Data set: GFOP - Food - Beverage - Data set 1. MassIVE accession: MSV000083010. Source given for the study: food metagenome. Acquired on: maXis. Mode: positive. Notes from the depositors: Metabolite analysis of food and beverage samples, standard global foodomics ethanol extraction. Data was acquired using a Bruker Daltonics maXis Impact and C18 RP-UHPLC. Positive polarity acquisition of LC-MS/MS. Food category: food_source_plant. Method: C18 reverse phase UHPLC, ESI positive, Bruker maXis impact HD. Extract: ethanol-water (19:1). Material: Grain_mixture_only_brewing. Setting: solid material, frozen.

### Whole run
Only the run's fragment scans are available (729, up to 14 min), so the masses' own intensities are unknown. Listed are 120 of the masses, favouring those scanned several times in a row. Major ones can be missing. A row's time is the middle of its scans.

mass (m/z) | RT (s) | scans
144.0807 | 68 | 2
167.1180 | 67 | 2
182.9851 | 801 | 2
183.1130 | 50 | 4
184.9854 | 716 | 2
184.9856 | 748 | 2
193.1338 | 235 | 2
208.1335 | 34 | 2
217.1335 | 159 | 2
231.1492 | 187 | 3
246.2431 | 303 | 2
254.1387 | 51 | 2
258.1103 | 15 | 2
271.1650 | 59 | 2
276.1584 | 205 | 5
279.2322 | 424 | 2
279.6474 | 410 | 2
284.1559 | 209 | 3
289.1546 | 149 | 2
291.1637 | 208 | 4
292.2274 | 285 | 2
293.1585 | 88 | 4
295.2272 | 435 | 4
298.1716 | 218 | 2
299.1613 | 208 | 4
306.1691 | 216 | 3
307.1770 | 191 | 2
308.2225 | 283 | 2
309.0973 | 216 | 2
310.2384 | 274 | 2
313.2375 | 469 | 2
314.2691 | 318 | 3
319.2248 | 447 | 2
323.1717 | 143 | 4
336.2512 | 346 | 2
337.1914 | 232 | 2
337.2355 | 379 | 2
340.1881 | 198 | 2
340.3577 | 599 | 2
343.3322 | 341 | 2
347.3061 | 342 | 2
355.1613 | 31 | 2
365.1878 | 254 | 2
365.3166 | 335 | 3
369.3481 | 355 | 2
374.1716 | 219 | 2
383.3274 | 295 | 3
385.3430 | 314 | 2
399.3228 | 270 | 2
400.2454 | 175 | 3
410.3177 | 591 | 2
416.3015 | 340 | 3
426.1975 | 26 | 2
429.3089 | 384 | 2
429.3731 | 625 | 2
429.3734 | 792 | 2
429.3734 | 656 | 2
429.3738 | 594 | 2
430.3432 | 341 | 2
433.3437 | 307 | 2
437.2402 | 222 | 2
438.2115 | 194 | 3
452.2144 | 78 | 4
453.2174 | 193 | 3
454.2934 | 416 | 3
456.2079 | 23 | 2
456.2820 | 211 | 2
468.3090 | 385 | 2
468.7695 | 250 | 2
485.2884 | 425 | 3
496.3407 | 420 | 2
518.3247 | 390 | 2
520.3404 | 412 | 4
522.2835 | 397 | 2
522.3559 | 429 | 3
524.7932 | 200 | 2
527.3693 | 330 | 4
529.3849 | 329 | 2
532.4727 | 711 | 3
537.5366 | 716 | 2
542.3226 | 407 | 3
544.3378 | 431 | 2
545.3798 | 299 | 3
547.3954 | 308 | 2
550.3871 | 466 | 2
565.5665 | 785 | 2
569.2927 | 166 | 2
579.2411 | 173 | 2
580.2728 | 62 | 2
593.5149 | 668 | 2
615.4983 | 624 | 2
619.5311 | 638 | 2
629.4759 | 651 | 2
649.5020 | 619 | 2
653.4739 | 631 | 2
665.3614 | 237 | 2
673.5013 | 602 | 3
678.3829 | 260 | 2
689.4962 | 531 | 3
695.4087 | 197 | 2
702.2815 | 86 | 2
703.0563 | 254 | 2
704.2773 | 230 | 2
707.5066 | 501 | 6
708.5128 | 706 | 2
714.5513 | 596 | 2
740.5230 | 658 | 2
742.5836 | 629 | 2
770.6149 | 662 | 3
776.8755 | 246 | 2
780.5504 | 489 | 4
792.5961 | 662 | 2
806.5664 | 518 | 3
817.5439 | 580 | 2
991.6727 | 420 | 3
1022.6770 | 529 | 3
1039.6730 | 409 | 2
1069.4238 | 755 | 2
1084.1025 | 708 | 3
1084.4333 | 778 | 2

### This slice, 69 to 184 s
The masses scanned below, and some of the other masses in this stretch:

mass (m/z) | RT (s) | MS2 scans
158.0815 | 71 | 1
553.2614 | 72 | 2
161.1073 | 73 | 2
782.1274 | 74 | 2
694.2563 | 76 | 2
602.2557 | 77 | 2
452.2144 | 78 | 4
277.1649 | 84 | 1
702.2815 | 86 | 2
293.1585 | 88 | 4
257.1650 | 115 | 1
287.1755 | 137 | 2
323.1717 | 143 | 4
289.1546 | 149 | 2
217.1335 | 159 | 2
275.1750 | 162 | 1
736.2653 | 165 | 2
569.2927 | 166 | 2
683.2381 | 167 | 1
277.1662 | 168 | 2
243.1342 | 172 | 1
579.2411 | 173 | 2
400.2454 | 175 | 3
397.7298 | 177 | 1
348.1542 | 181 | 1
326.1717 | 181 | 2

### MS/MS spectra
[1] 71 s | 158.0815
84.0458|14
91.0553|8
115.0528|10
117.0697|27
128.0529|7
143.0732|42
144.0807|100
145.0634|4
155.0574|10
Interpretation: Best ion formula, uncertain: C7H12NO3+. This scan alone may not settle the call. Some main peaks are unassigned, so the spectrum may be mixed.

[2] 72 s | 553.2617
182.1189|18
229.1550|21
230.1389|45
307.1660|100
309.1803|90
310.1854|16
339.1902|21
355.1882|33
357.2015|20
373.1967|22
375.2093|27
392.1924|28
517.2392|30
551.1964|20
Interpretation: Best ion formula, uncertain: C23H41N2O13+. Confidence 0.52.
Assigned peaks: 229.1550 C11H21N2O3+; 230.1389 C11H20NO4+; 309.1803 C16H25N2O4+; 355.1882 C17H27N2O6+ (loss of C6H14O7); 357.2015 C17H29N2O6+ (loss of C6H12O7); 373.1967 C17H29N2O7+ (loss of C6H12O6); 392.1924 C17H30NO9+ (loss of C6H11NO4); 517.2392 C23H37N2O11+ (loss of 2 H2O)

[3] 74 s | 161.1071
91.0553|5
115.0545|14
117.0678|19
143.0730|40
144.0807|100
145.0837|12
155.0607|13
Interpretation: Composition C10H13N2+; not identified further. Confidence 1.00. Class: Indoles and derivatives.
Assigned peaks: 91.0553 C7H7+ (loss of C3H6N2); 115.0545 C9H7+ (loss of CH6N2); 143.0730 C10H9N+•; 144.0807 C10H10N+ (loss of NH3)

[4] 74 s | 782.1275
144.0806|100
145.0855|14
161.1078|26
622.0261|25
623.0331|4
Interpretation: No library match. No confident formula. Low-mass fragments fit 161.1078 C10H13N2+, 144.0806 C10H10N+.

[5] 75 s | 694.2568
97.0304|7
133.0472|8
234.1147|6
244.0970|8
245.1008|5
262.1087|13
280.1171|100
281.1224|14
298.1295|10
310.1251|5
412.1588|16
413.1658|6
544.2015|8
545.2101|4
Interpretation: C32H34F2N9O7+ fits the precursor's mass; [M+H]+ of C32H33F2N9O7. Structure not assigned.
Assigned peaks: 97.0304 C2H6FO3+

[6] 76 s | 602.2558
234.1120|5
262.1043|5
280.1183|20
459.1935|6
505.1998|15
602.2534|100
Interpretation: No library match. Candidate ion formulas, none certain: C33H41NNaO6S+, score 0.09.

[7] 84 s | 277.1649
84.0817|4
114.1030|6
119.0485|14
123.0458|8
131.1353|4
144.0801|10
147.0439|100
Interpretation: [M+H]+ of C14H20N4O2; probably Coumaroyl agmatine, NC(N)=NCCCCNC(=O)C=Cc1ccc(O)cc1 or a near isomer. Confidence 0.90. Class: Cinnamic acids and derivatives.
Assigned peaks: 84.0817 C5H10N+ (loss of C9H11N3O2); 114.1030 C5H12N3+ (loss of C9H9NO2); 119.0485 C8H7O+ (loss of C6H14N4O); 144.0801 C10H10N+ (loss of C4H11N3O2); 147.0439 C9H7O2+ (loss of C5H14N4)
Candidates for C14H20N4O2 [M+H]+, with the chance of each: Coumaroyl agmatine, NC(N)=NCCCCNC(=O)C=Cc1ccc(O)cc1: 0.38; not listed: 0.62

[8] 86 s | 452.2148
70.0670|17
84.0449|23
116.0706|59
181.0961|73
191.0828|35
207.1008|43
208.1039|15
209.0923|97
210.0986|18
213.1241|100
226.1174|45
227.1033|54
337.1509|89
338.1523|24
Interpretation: Likely formula C20H29N5O7 ([M+H]+, ion C20H30N5O7+). Confidence 0.95.
Assigned peaks: 84.0449 C4H6NO+; 116.0706 C5H10NO2+; 181.0961 C7H11N5O+•; 207.1008 C10H13N3O2+•; 209.0923 C10H13N2O3+; 213.1241 C10H17N2O3+; 227.1033 C10H15N2O4+; 337.1509 C15H21N4O5+ (loss of C5H9NO2)
Candidates, with the chance of each: NC(=O)CCC(NC(=O)C1CCCN1C(=O)C1CCC(=O)N1)C(=O)N1CCCC1C(=O)O as [M+H]+ (in silico): 0.14; NC(=O)CCC(NC(=O)C1CCCN1C(=O)C(N)CCC(=O)O)C(=O)N1CCCC1C(=O)O as [M+H-H2O]+ (in silico): 0.03; not listed: 0.83

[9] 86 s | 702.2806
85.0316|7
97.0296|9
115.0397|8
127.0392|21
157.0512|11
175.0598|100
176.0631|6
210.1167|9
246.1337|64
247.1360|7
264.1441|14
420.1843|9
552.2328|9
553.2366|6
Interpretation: Likely formula C28H47NO19 ([M+H]+, ion C28H48NO19+). Confidence 0.85.
Assigned peaks: 115.0397 C5H7O3+; 127.0392 C6H7O3+; 175.0598 C7H11O5+; 246.1337 C11H20NO5+; 264.1441 C11H22NO6+; 553.2366 C20H41O17+ (loss of C8H7NO2)

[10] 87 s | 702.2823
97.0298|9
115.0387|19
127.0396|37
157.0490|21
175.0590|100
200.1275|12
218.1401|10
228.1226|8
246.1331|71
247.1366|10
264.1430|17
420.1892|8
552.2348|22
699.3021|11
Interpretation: Likely formula C28H47NO19 ([M+H]+, ion C28H48NO19+). Confidence 0.85.
Assigned peaks: 115.0387 C5H7O3+; 127.0396 C6H7O3+; 157.0490 C7H9O4+; 200.1275 C10H18NO3+; 228.1226 C11H18NO4+; 246.1331 C11H20NO5+

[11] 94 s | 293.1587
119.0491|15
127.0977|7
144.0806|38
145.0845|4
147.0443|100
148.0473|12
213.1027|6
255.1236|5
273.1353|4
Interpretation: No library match. No confident formula. Low-mass fragments fit 144.0806 C10H10N+, 127.0977 C5H11N4+.

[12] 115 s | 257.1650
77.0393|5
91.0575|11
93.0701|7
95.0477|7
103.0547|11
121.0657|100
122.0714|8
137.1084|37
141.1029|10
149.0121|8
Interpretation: Composition C16H21N2O+; not identified further. Confidence 1.00.
Assigned peaks: 77.0393 C6H5+ (loss of C10H16N2O); 93.0701 C7H9+ (loss of C9H12N2O); 103.0547 C8H7+ (loss of C8H14N2O); 121.0657 C8H9O+ (loss of C8H12N2); 137.1084 C8H13N2+ (loss of C8H8O); 141.1029 C7H13N2O+ (loss of C9H8)

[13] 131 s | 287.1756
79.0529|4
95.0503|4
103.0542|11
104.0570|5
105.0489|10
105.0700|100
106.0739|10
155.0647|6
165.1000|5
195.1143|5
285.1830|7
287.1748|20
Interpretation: Likely formula C17H22N2O2 ([M+H]+, ion C17H23N2O2+). This scan alone may not settle the call. Confidence 0.82.
Assigned peaks: 95.0503 C6H7O+ (loss of C11H16N2O); 103.0542 C8H7+ (loss of C9H16N2O2); 105.0700 C8H9+ (loss of C9H14N2O2); 287.1748 precursor

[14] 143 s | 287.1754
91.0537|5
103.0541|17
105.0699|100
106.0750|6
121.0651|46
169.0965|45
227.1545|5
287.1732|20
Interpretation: Likely formula C17H22N2O2 ([M+H]+, ion C17H23N2O2+). Confidence 0.88.
Assigned peaks: 91.0537 C7H7+ (loss of C10H16N2O2); 103.0541 C8H7+ (loss of C9H16N2O2); 105.0699 C8H9+ (loss of C9H14N2O2); 121.0651 C8H9O+ (loss of C9H14N2O); 169.0965 C8H13N2O2+ (loss of C9H10); 227.1545 C15H19N2+ (loss of C2H4O2); 287.1732 precursor

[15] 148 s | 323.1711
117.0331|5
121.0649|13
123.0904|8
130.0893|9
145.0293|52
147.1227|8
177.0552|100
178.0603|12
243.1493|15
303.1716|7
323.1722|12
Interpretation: Likely formula C15H22N4O4 ([M+H]+, ion C15H23N4O4+). Confidence 0.95.
Assigned peaks: 117.0331 C8H5O+; 121.0649 C8H9O+; 145.0293 C9H5O2+ (loss of C6H18N4O2); 177.0552 C10H9O3+ (loss of C5H14N4O); 323.1722 precursor
Candidates for C15H22N4O4 [M+H]+, with the chance of each: COc1cc(C=CC(=O)NCCC(O)CNC(=N)N)ccc1O (in silico): 0.11; COc1cc(C=CC(=O)NCC(O)CCNC(=N)N)ccc1O (in silico): 0.03; not listed: 0.86

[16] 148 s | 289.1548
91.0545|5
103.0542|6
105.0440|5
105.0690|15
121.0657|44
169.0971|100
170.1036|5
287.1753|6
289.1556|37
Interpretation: Best ion formula, uncertain: C16H21N2O3+. This ion alone may not settle the call. Confidence 0.56.
Assigned peaks: 91.0545 C7H7+ (loss of C9H14N2O3); 103.0542 C8H7+ (loss of C8H14N2O3); 105.0440 C6H5N2+ (loss of C10H16O3); 105.0690 C8H9+ (loss of C8H12N2O3); 121.0657 C8H9O+ (loss of C8H12N2O2); 169.0971 C8H13N2O2+ (loss of C8H8O); 289.1556 precursor

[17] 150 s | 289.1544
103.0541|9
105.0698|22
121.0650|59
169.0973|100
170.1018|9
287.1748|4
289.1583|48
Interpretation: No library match. Candidate ion formulas, none certain: C16H21N2O3+, score 0.79. The first would be C16H20N2O3 as [M+H]+. Under C16H21N2O3+: assigned ions: 169.0973 C8H13N2O2+, 121.0650 C8H9O+, 105.0698 C8H9+, 103.0541 C8H7+.

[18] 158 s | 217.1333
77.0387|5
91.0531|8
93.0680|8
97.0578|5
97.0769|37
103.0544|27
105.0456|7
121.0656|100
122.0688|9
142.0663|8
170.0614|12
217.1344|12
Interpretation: Composition C13H17N2O+; not identified further. Confidence 0.99.
Assigned peaks: 77.0387 C6H5+ (loss of C7H12N2O); 97.0769 C5H9N2+ (loss of C8H8O); 103.0544 C8H7+ (loss of C5H10N2O); 105.0456 C6H5N2+ (loss of C7H12O); 121.0656 C8H9O+ (loss of C5H8N2); 217.1344 precursor

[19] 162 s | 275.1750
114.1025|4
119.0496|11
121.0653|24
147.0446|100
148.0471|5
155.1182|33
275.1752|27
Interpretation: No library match. Candidate ion formulas, none certain: C16H23N2O2+, score 0.57. The first would be C16H22N2O2 as [M+H]+. Under C16H23N2O2+: peaks explained: 155.1182 C8H15N2O+, 147.0446 C9H7O2+, 121.0653 C8H9O+, 119.0496 C8H7O+.

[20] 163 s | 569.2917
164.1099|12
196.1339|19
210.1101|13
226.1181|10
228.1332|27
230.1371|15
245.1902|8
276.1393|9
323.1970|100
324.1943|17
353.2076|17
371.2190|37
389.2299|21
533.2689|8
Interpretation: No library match. No confident formula. Losses from the precursor: C6H12O6 to 389.2299.

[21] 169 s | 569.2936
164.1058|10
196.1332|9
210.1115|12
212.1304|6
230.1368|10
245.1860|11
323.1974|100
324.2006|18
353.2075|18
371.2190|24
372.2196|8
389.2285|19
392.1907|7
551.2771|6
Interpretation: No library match. No confident formula. Losses from the precursor: C6H12O6 to 389.2285, C12H20O10 to 245.1860.

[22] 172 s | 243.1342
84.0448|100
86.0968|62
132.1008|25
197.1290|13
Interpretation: Composition C11H19N2O4+; not identified further. Confidence 1.00.
Assigned peaks: 84.0448 C4H6NO+ (loss of C7H13NO3); 86.0968 C5H12N+ (loss of C6H7NO4); 197.1290 C10H17N2O2+ (loss of CH2O2)

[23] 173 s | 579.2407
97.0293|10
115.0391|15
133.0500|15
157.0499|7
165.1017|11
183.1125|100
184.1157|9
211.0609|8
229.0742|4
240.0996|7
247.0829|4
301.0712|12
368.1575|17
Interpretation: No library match. No confident formula. Low-mass fragments fit 157.0499 C7H9O4+, 115.0391 C5H7O3+.

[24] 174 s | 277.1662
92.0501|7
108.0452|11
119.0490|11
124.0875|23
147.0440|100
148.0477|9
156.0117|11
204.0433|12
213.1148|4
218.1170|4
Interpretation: Formula C14H20N4O2, ion [M+H]+. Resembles Coumaroyl agmatine (NC(N)=NCCCCNC(=O)C=Cc1ccc(O)cc1) but not peak for peak; possibly an isomer.
Assigned peaks: 119.0490 C8H7O+ (loss of C6H14N4O); 147.0440 C9H7O2+ (loss of C5H14N4); 218.1170 C13H16NO2+ (loss of CH5N3)

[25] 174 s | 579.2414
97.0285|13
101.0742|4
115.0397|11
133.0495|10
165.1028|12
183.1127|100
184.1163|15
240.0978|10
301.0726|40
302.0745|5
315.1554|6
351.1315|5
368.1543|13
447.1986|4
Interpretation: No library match. No confident formula. Low-mass fragments fit 165.1028 C9H13N2O+, 115.0397 C5H7O3+, 97.0285 C5H5O2+.

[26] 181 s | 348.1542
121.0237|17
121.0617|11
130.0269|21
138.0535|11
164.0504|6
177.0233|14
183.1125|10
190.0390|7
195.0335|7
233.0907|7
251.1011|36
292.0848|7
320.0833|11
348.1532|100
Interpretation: Likely formula C15H23N3O5 ([M+Na]+, ion C15H23N3NaO5+). Confidence 0.86. Class: Carboxylic acids and derivatives. This ion alone may not settle the call.
Assigned peaks: 121.0237 C2H5N2O4+; 130.0269 C6H5NNaO+; 138.0535 C5H9NNaO2+; 183.1125 C9H15N2O2+ (loss of C6H8NNaO3); 233.0907 C10H14N2NaO3+ (loss of C5H9NO2); 251.1011 C10H16N2NaO4+ (loss of C5H7NO); 348.1532 precursor

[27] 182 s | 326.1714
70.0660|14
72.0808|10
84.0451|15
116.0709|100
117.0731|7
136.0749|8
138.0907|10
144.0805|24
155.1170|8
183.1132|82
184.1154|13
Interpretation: Comes out with scan 26, and the two masses fit one molecule, C15H23N3O5, as [M+Na]+ there and [M+H]+ here. That would make the ion C15H24N3O5+.
Assigned peaks: 70.0660 C4H8N+; 72.0808 C4H10N+; 84.0451 C4H6NO+; 116.0709 C5H10NO2+; 136.0749 C8H10NO+ (loss of C7H14N2O4); 138.0907 C8H12NO+ (loss of C7H12N2O4); 144.0805 C10H10N+ (loss of C5H14N2O5); 183.1132 C9H15N2O2+ (loss of C6H9NO3)
Candidates, with the chance of each: CC(C)C(NC(=O)C1CCC(=O)N1)C(=O)N1CCCC1C(=O)O as [M+H]+ (in silico): 0.17; Glu-Val-Pro, CC(C)C(NC(=O)C(N)CCC(=O)O)C(=O)N1CCCC1C(=O)O as [M+H-H2O]+: 0.08; not listed: 0.75

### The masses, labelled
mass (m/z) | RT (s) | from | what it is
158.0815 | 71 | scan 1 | tentatively C7H12NO3+ (the spectrum may be mixed)
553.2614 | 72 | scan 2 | tentatively C23H41N2O13+
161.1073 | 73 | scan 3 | C10H13N2+
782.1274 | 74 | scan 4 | unknown
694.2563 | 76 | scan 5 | probably C32H33F2N9O7 [M+H]+
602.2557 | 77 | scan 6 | unknown
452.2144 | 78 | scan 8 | probably C20H29N5O7 [M+H]+
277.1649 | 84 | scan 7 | likely Coumaroyl agmatine or an isomer, C14H20N4O2 [M+H]+
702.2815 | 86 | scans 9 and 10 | probably C28H47NO19 [M+H]+
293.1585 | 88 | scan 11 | unknown
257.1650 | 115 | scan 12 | C16H21N2O+
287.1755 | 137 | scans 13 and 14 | probably C17H22N2O2 [M+H]+
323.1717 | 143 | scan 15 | probably C15H22N4O4 [M+H]+
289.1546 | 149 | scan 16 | tentatively C16H21N2O3+
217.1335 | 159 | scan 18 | C13H17N2O+
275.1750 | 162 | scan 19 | unknown
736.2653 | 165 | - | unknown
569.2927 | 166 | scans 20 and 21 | unknown
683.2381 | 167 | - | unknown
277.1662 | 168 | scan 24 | tentatively Coumaroyl agmatine or an isomer, C14H20N4O2 [M+H]+
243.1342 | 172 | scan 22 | C11H19N2O4+
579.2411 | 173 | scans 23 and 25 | unknown
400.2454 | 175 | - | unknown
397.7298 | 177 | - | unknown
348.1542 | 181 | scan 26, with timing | probably [M+Na]+ of the molecule that gives 326.1717 (C15H23N3O5)
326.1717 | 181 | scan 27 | probably C15H23N3O5 [M+H]+

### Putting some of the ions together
- At 181 s, 2 masses probably come from one molecule, C15H23N3O5: 326.1717 [M+H]+ and 348.1542 [M+Na]+.